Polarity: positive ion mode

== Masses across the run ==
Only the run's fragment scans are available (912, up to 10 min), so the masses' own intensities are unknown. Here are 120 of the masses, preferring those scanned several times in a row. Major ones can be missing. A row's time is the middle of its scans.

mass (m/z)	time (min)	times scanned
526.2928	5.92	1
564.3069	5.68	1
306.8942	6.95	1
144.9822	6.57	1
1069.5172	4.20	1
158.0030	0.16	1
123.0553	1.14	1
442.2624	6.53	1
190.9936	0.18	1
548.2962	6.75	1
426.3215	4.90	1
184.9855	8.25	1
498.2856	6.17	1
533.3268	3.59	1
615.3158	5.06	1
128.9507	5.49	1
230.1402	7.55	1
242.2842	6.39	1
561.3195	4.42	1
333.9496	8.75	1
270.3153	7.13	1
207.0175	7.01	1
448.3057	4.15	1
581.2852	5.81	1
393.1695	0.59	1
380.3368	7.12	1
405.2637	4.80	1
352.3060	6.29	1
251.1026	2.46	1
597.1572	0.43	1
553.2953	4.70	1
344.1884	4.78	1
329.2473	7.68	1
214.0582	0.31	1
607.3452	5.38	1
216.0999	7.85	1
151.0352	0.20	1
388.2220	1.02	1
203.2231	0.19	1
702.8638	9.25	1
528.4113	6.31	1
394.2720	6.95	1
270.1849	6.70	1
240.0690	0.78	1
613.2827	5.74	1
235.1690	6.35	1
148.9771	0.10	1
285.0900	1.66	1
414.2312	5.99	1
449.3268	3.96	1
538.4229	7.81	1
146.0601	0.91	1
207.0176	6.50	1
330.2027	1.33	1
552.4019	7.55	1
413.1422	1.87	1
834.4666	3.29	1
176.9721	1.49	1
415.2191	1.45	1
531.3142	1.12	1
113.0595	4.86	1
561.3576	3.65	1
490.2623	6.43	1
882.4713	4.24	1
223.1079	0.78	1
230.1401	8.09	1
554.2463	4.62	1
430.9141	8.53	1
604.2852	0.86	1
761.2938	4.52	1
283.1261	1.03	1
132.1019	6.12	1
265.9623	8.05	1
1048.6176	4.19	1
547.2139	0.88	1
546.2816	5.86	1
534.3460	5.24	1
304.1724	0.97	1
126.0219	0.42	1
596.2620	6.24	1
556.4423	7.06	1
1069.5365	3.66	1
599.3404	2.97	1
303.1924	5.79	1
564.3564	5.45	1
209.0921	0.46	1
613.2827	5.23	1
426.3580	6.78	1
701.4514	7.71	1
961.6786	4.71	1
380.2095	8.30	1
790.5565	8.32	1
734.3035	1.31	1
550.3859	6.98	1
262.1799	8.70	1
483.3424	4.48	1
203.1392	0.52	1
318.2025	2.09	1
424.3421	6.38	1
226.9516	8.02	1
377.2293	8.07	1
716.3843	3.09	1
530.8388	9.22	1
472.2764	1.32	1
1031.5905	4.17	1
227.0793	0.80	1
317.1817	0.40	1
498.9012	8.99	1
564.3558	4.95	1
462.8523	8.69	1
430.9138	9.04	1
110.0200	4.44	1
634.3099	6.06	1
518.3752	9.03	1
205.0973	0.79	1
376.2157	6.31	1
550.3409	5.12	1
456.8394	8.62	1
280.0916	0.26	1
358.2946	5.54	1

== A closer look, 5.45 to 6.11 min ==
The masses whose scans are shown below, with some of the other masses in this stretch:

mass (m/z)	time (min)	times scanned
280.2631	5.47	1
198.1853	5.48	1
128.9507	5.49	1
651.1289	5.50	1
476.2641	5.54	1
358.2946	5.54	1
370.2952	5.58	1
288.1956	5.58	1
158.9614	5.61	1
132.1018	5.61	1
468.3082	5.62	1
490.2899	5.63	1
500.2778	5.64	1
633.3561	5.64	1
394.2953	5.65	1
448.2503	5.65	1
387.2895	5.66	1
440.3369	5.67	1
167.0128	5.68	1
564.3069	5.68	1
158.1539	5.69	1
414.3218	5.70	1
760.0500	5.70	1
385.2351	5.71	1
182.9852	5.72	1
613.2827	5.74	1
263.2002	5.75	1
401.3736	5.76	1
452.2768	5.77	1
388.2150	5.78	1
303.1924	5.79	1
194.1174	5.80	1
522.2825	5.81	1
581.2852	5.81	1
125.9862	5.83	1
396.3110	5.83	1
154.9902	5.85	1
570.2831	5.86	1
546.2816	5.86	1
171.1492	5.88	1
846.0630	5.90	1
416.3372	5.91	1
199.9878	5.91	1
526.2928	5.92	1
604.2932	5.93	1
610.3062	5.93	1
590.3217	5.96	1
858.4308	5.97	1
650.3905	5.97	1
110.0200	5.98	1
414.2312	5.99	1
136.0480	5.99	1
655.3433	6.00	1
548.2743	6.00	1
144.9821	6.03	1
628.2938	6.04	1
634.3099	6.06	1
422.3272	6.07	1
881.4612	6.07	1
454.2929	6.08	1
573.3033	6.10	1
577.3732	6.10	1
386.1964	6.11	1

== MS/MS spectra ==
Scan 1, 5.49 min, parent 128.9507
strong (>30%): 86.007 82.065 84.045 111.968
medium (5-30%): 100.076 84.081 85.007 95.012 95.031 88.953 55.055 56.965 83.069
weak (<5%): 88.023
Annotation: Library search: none. Formula: undetermined.

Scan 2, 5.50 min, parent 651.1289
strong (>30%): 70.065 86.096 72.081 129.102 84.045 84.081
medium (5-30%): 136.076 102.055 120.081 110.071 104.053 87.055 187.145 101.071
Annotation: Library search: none. Formula: undetermined. Fragments with one fitting formula: 136.076 C8H10NO+, 129.102 C6H13N2O+, 120.081 C8H10N+, 110.071 C5H8N3+, 102.055 C4H8NO2+, 101.071 C4H9N2O+, 87.055 C3H7N2O+, 86.096 C5H12N+, 84.081 C5H10N+, 84.045 C4H6NO+, 72.081 C4H10N+, 70.065 C4H8N+. Possible markers: 136.076 (tyrosine immonium), 120.081 (phenylalanine immonium), 110.071 (histidine immonium).

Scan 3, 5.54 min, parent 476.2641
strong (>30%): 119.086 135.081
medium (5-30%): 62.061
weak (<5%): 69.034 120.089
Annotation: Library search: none. Candidate ion formulas, none certain: C26H38NO7+ 0.85. Assuming C26H38NO7+: fragment formulas: 135.081 C9H11O+, 119.086 C9H11+, 69.034 C4H5O+.

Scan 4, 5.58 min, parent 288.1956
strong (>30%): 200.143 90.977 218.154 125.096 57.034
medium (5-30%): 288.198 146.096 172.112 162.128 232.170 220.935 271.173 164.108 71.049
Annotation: Tentative composition C18H26NO2+. This scan alone may not settle the call. (p = 0.74).
Peaks:
- 288.198 C18H26NO2+ precursor
- 232.170 C15H22NO+ (C3H4O lost)
- 218.154 C14H20NO+ (C4H6O lost)
- 200.143 C14H18N+ (C4H8O2 lost)
- 172.112 C12H14N+
- 164.108 C10H14NO+
- 162.128 C11H16N+
- 146.096 C10H12N+
- 125.096 C8H13O+
- 71.049 C4H7O+
- 57.034 C3H5O+

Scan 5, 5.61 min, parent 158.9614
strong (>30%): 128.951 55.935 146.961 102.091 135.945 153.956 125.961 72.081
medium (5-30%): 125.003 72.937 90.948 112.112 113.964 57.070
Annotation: Likely salt cluster ion. (p = 0.80)

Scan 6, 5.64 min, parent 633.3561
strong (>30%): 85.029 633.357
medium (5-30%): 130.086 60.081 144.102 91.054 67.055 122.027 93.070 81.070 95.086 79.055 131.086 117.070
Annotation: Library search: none. Candidate ion formulas, none certain: C34H53N2O7S+ 0.26. Fragments with one fitting formula: 144.102 C7H14NO2+, 131.086 C10H11+, 130.086 C6H12NO2+, 117.070 C9H9+, 95.086 C7H11+, 93.070 C7H9+, 91.054 C7H7+, 85.029 C4H5O2+, 81.070 C6H9+, 79.055 C6H7+, 67.055 C5H7+, 60.081 C3H10N+. Possible markers: 85.029 (the acylcarnitine marker).

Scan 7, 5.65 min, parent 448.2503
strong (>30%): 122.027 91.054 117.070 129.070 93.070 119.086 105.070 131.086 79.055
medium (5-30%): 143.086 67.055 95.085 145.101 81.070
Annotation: Tentative composition C25H38NO4S+. (p = 0.53).
Peaks:
- 145.101 C11H13+
- 143.086 C11H11+
- 131.086 C10H11+
- 129.070 C10H9+
- 122.027 C3H8NO2S+
- 119.086 C9H11+
- 117.070 C9H9+
- 105.070 C8H9+
- 95.085 C7H11+
- 93.070 C7H9+
- 91.054 C7H7+
- 81.070 C6H9+
- 79.055 C6H7+
- 67.055 C5H7+

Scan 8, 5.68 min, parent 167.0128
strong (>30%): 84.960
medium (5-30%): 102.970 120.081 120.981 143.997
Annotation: Reads as calcium adduct ion (CaC5H7N2O2+). (p = 0.86)

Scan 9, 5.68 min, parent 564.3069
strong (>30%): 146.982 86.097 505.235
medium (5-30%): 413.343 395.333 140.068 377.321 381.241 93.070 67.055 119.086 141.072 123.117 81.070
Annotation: Probably LPC 20:5, C28H48NO7P, as [M+Na]+. (p = 0.74).
Peaks:
- 505.235 C25H39NaO7P+ (C3H9N lost)
- 146.982 C2H5NaO4P+
- 140.068 C5H11NNaO2+
- 123.117 C9H15+
- 119.086 C9H11+
- 93.070 C7H9+
- 86.097 C5H12N+
- 81.070 C6H9+
- 67.055 C5H7+

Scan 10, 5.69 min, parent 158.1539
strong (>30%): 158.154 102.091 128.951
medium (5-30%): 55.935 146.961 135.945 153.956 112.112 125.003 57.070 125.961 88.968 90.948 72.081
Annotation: Likely formula C9H19NO ([M+H]+, ion C9H20NO+).

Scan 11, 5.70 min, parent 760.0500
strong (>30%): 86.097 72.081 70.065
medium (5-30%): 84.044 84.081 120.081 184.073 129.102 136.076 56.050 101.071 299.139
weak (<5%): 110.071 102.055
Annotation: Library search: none. Formula: undetermined. Fragments with one fitting formula: 136.076 C8H10NO+, 120.081 C8H10N+, 101.071 C4H9N2O+, 86.097 C5H12N+, 84.081 C5H10N+, 84.044 C4H6NO+, 72.081 C4H10N+, 70.065 C4H8N+, 56.050 C3H6N+. Possible markers: 120.081 (phenylalanine immonium), 84.081 (lysine or pipecolate immonium), 84.044 (glutamate or glutamine fragment).

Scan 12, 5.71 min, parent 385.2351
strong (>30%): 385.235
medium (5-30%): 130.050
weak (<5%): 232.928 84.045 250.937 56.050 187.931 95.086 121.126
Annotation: Tentative composition C22H34NaO4+. This scan alone may not settle the call.

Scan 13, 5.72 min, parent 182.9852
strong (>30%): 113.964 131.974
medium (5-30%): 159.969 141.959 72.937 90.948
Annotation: Likely inorganic or metal-containing ion. (p = 0.80)

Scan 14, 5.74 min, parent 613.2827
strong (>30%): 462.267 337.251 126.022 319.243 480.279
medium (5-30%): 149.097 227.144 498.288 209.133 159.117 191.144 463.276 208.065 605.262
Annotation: Composition C26H49N2O10S2+; not identified further. (p = 0.99). Likely class: Steroids and steroid derivatives.
Peaks:
- 480.279 C22H42NO10+
- 227.144 C16H19O+
- 191.144 C13H19O+
- 159.117 C12H15+
- 149.097 C10H13O+
- 126.022 C2H8NO3S+

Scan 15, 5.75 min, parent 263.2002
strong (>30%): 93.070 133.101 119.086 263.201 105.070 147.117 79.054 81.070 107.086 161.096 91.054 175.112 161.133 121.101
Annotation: A weak lead: FA 17:3;O, C17H28O3, [M+H-H2O]+. (p = 0.69).
Peaks:
- 263.201 C17H27O2+ precursor
- 175.112 C12H15O+ (C5H12O lost)
- 161.133 C12H17+
- 161.096 C11H13O+
- 147.117 C11H15+
- 133.101 C10H13+
- 121.101 C9H13+
- 119.086 C9H11+
- 107.086 C8H11+
- 105.070 C8H9+
- 93.070 C7H9+
- 91.054 C7H7+
- 81.070 C6H9+
- 79.054 C6H7+

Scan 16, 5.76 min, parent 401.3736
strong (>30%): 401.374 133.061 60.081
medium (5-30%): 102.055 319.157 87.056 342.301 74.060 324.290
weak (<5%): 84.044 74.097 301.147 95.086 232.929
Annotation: Tentative composition C23H49N2O3+. This scan alone may not settle the call. (p = 0.73).
Peaks:
- 401.374 C23H49N2O3+ precursor
- 342.301 C20H40NO3+ (C3H9N lost)
- 324.290 C20H38NO2+
- 133.061 C4H9N2O3+
- 102.055 C4H8NO2+
- 95.086 C7H11+
- 87.056 C3H7N2O+
- 84.044 C4H6NO+
- 74.097 C4H12N+
- 74.060 C3H8NO+
- 60.081 C3H10N+

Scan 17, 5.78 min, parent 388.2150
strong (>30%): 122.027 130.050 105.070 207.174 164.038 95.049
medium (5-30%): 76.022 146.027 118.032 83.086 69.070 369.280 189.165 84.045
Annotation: Likely formula C19H33NO5S ([M+H]+, ion C19H34NO5S+). (p = 0.87). Likely class: Carboxylic acids and derivatives.
Chance of each structure for C19H33NO5S [M+H]+:
- 9% CCCCCCCCCC=CC(CC(=O)O)SCC(NC(C)=O)C(=O)O (in silico)
- 3% CCCCCCCCCC1CC(SCC(NC(C)=O)C(=O)O)CC(=O)O1 (in silico)
- 88% not listed
Peaks:
- 207.174 C14H23O+
- 189.165 C14H21+
- 164.038 C5H10NO3S+
- 146.027 C5H8NO2S+
- 130.050 C5H8NO3+
- 122.027 C3H8NO2S+
- 118.032 C4H8NOS+
- 105.070 C8H9+
- 95.049 C6H7O+
- 84.045 C4H6NO+
- 83.086 C6H11+
- 76.022 C2H6NS+
- 69.070 C5H9+

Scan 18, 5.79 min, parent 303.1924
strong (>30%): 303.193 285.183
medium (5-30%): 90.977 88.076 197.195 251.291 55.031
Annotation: Tentative composition C17H28NaO3+. This scan alone may not settle the call.

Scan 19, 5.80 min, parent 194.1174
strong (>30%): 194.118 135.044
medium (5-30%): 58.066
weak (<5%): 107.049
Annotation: [M]+ of C11H16NO2; best candidate, uncertain: (4-carboxyphenyl)methyl-trimethylazanium, C[N+](C)(C)Cc1ccc(C(=O)O)cc1. (p = 0.58).
Chance of each structure for C11H16NO2 [M]+:
- 58% (4-carboxyphenyl)methyl-trimethylazanium, C[N+](C)(C)Cc1ccc(C(=O)O)cc1
- 6% (3-carboxyphenyl)methyl-trimethylazanium, C[N+](C)(C)Cc1cccc(C(=O)O)c1
- 36% not listed
Peaks:
- 194.118 C11H16NO2+ precursor
- 135.044 C8H7O2+ (C3H9N lost)
- 107.049 C7H7O+ (C4H9NO lost)
- 58.066 C3H8N+

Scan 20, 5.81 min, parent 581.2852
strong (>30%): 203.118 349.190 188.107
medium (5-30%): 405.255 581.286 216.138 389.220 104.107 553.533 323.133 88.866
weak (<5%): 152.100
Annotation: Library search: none. Formula: undetermined. Precursor loses C6H8O6 to 405.255. Fragments with one fitting formula: 104.107 C5H14NO+.

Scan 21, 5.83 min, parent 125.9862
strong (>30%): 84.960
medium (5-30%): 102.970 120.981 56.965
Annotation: Reads as calcium adduct ion (CaC3H4NO2+). (p = 0.65)

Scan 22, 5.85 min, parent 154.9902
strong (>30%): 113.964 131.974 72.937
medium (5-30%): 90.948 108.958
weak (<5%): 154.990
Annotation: Likely inorganic or metal-containing ion. (p = 0.80)

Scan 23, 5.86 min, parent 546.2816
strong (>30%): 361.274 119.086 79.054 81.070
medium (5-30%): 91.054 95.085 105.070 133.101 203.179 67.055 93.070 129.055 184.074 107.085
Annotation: A weak lead: LPS 20:4, C26H44NO9P, [M+H]+. (p = 0.54).
Peaks:
- 361.274 C23H37O3+
- 203.179 C15H23+
- 184.074 C5H15NO4P+
- 133.101 C10H13+
- 129.055 C6H9O3+
- 119.086 C9H11+
- 107.085 C8H11+
- 105.070 C8H9+
- 95.085 C7H11+
- 93.070 C7H9+
- 91.054 C7H7+
- 81.070 C6H9+
- 79.054 C6H7+
- 67.055 C5H7+

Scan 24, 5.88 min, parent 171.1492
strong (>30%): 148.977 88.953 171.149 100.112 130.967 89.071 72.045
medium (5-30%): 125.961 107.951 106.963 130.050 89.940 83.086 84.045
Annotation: Likely formula C9H18N2O ([M+H]+, ion C9H19N2O+). Some main peaks are unassigned, so the spectrum may be mixed.

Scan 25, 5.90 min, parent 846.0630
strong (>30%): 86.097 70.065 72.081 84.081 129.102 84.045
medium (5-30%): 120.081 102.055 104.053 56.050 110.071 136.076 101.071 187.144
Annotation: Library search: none. Formula: undetermined. Fragments with one fitting formula: 136.076 C8H10NO+, 129.102 C6H13N2O+, 120.081 C8H10N+, 110.071 C5H8N3+, 102.055 C4H8NO2+, 101.071 C4H9N2O+, 86.097 C5H12N+, 84.081 C5H10N+, 84.045 C4H6NO+, 72.081 C4H10N+, 70.065 C4H8N+, 56.050 C3H6N+. Possible markers: 136.076 (tyrosine immonium), 120.081 (phenylalanine immonium), 110.071 (histidine immonium).

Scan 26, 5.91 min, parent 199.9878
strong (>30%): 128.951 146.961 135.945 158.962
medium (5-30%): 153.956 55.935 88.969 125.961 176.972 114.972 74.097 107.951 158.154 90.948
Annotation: Likely inorganic or metal-containing ion. (p = 0.80)

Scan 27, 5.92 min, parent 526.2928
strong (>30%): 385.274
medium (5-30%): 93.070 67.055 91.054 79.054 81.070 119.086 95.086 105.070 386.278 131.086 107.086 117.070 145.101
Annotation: LPE 22:6, C27H44NO7P, [M+H]+; lysophosphatidylethanolamine by its class-specific fragments.
Peaks:
- 385.274 C25H37O3+
- 145.101 C11H13+
- 131.086 C10H11+
- 119.086 C9H11+
- 117.070 C9H9+
- 107.086 C8H11+
- 105.070 C8H9+
- 95.086 C7H11+
- 93.070 C7H9+
- 91.054 C7H7+
- 81.070 C6H9+
- 79.054 C6H7+
- 67.055 C5H7+

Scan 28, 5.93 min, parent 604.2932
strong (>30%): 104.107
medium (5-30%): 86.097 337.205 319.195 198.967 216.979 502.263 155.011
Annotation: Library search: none. Formula: undetermined. Fragments with one fitting formula: 104.107 C5H14NO+, 86.097 C5H12N+. Possible markers: 104.107 (choline).

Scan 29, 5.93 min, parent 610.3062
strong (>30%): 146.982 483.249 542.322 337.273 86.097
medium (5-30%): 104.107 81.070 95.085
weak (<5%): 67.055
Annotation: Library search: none. Formula: undetermined. Fragments with one fitting formula: 104.107 C5H14NO+, 95.085 C7H11+, 86.097 C5H12N+, 81.070 C6H9+. Possible markers: 86.097 (leucine or isoleucine immonium).

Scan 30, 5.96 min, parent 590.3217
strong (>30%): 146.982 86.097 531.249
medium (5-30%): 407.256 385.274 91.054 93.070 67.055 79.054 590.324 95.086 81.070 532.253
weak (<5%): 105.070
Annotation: A weak lead: LPC 22:6, C30H50NO7P, [M+Na]+. (p = 0.60).
Peaks:
- 590.324 C30H50NNaO7P+ precursor
- 531.249 C27H41NaO7P+ (C3H9N lost)
- 385.274 C25H37O3+
- 146.982 C2H5NaO4P+
- 105.070 C8H9+
- 95.086 C7H11+
- 93.070 C7H9+
- 91.054 C7H7+
- 86.097 C5H12N+
- 81.070 C6H9+
- 79.054 C6H7+
- 67.055 C5H7+

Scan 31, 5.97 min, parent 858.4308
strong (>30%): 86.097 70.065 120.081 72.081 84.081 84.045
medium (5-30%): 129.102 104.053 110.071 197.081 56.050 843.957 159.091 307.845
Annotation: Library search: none. Formula: undetermined. Fragments with one fitting formula: 159.091 C10H11N2+, 120.081 C8H10N+, 110.071 C5H8N3+, 86.097 C5H12N+, 84.081 C5H10N+, 84.045 C4H6NO+, 72.081 C4H10N+, 70.065 C4H8N+, 56.050 C3H6N+. Possible markers: 120.081 (phenylalanine immonium), 86.097 (leucine or isoleucine immonium), 84.081 (lysine or pipecolate immonium).

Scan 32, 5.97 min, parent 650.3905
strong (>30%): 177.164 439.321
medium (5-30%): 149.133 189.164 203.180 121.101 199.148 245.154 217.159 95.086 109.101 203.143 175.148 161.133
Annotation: Likely formula C35H52O10 ([M+NH4]+, ion C35H56NO10+). (p = 0.89).
Peaks:
- 439.321 C29H43O3+
- 245.154 C16H21O2+
- 217.159 C15H21O+
- 203.180 C15H23+
- 203.143 C14H19O+
- 199.148 C15H19+
- 189.164 C14H21+
- 177.164 C13H21+
- 175.148 C13H19+
- 161.133 C12H17+
- 149.133 C11H17+
- 121.101 C9H13+
- 109.101 C8H13+
- 95.086 C7H11+

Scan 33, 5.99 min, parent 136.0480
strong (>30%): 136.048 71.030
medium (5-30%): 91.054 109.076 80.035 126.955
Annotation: Tentative composition C4H7N3NaO+. This ion alone may not settle the call.

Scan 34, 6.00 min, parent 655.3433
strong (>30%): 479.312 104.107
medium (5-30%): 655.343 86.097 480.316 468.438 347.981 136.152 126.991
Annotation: Appears at about the same time as scan 32, and together they fit one molecule, C35H52O10, as [M+NH4]+ there and [M+Na]+ here. From this scan alone: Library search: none. Formula: undetermined. Precursor loses C6H8O6 to 479.312. Fragments with one fitting formula: 104.107 C5H14NO+, 86.097 C5H12N+. Possible markers: 104.107 (choline), 86.097 (leucine or isoleucine immonium).

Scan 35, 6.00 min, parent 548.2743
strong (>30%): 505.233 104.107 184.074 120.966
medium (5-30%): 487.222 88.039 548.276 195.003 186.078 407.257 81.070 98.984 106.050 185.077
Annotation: Appears at about the same time as scan 27, and the two masses fit one molecule, C27H44NO7P, as [M+H]+ there and [M+Na]+ here. The ion is then C27H44NNaO7P+.
Peaks:
- 548.276 C27H44NNaO7P+ precursor
- 505.233 C25H39NaO7P+ (C2H5N lost)
- 487.222 C25H37NaO6P+ (C2H7NO lost)
- 195.003 C3H9NaO6P+
- 106.050 C3H8NO3+
- 104.107 C5H14NO+
- 88.039 C3H6NO2+
- 81.070 C6H9+

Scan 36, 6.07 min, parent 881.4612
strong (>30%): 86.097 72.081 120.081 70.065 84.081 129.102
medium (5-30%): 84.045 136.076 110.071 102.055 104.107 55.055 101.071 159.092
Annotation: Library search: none. Formula: undetermined. Fragments with one fitting formula: 159.092 C10H11N2+, 136.076 C8H10NO+, 129.102 C6H13N2O+, 120.081 C8H10N+, 110.071 C5H8N3+, 104.107 C5H14NO+, 102.055 C4H8NO2+, 101.071 C4H9N2O+, 86.097 C5H12N+, 84.081 C5H10N+, 84.045 C4H6NO+, 72.081 C4H10N+, 70.065 C4H8N+, 55.055 C4H7+. Possible markers: 136.076 (tyrosine immonium), 120.081 (phenylalanine immonium), 110.071 (histidine immonium).

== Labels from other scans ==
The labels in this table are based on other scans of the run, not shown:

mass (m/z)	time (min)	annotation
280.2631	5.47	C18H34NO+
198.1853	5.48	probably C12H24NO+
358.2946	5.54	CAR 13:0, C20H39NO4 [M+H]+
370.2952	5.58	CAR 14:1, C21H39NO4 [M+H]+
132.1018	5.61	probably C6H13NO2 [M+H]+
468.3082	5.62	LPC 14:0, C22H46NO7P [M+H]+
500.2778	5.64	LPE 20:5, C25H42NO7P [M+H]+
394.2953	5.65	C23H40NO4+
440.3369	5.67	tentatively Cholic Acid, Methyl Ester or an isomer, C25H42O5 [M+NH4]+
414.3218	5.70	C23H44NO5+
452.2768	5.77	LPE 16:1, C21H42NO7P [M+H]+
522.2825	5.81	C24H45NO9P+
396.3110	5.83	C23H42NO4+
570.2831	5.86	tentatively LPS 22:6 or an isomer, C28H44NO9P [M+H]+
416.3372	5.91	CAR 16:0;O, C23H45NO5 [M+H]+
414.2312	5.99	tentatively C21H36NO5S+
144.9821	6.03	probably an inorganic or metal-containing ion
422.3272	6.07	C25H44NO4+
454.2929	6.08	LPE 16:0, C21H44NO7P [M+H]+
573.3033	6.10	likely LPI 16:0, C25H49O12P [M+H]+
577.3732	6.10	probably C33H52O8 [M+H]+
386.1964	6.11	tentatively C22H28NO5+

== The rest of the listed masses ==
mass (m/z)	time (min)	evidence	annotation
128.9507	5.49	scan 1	unassigned
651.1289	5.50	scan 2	unassigned
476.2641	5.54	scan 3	unassigned
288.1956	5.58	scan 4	tentatively C18H26NO2+
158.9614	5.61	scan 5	probably a salt cluster ion
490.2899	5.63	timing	probably [M+Na]+ of the molecule that gives 468.3082 (LPC 14:0)
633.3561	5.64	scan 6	unassigned
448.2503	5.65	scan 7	tentatively C25H38NO4S+
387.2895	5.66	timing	probably [M+H-2H2O]+ of the molecule that gives 440.3369 (tentatively Cholic Acid, Methyl Ester or an isomer)
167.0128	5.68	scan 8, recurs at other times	probably a calcium adduct ion (perhaps background, or a peak's tail)
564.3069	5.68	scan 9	likely LPC 20:5, C28H48NO7P [M+Na]+
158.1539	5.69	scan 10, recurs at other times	probably C9H19NO [M+H]+ (perhaps background, or a peak's tail)
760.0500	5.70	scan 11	unassigned
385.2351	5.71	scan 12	tentatively C22H34NaO4+
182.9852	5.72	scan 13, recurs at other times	probably an inorganic or metal-containing ion (perhaps background, or a peak's tail)
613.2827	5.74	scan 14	C26H49N2O10S2+
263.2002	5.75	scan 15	tentatively FA 17:3;O, C17H28O3 [M+H-H2O]+
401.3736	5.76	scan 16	tentatively C23H49N2O3+
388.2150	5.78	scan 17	probably C19H33NO5S [M+H]+
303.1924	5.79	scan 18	tentatively C17H28NaO3+
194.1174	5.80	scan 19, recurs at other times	tentatively (4-carboxyphenyl)methyl-trimethylazanium, C11H16NO2 [M]+, usually a lab contaminant (perhaps background, or a peak's tail)
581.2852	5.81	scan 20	unassigned
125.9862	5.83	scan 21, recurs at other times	probably a calcium adduct ion (perhaps background, or a peak's tail)
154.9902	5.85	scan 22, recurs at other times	probably an inorganic or metal-containing ion (perhaps background, or a peak's tail)
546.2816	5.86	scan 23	tentatively LPS 20:4, C26H44NO9P [M+H]+
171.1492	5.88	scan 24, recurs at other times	probably C9H18N2O [M+H]+ (the spectrum may be mixed) (perhaps background, or a peak's tail)
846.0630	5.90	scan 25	unassigned
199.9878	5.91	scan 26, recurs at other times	probably an inorganic or metal-containing ion (perhaps background, or a peak's tail)
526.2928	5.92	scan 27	LPE 22:6, C27H44NO7P [M+H]+
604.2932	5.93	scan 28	unassigned
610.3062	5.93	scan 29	unassigned
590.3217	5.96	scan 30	tentatively LPC 22:6, C30H50NO7P [M+Na]+
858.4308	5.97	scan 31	unassigned
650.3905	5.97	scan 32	probably C35H52O10 [M+NH4]+
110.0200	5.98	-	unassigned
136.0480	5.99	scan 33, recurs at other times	tentatively C4H7N3NaO+ (perhaps background, or a peak's tail)
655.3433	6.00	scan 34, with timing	probably [M+Na]+ of the molecule that gives 650.3905 (C35H52O10)
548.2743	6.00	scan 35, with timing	probably [M+Na]+ of the molecule that gives 526.2928 (LPE 22:6)
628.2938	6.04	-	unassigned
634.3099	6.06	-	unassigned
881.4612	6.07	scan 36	unassigned

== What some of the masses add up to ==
- At 5.62 min, 2 masses probably come from one molecule, LPC 14:0 (C22H46NO7P): 468.3082 [M+H]+ and 490.2899 [M+Na]+.
- At 5.67 min, 2 masses probably come from one molecule, tentatively Cholic Acid, Methyl Ester or an isomer (C25H42O5): 440.3369 [M+NH4]+ and 387.2895 [M+H-2H2O]+.
- At 5.92 min, 2 masses probably come from one molecule, LPE 22:6 (C27H44NO7P): 526.2928 [M+H]+ and 548.2743 [M+Na]+.
- At 5.97 min, 2 masses probably come from one molecule, C35H52O10: 650.3905 [M+NH4]+ and 655.3433 [M+Na]+.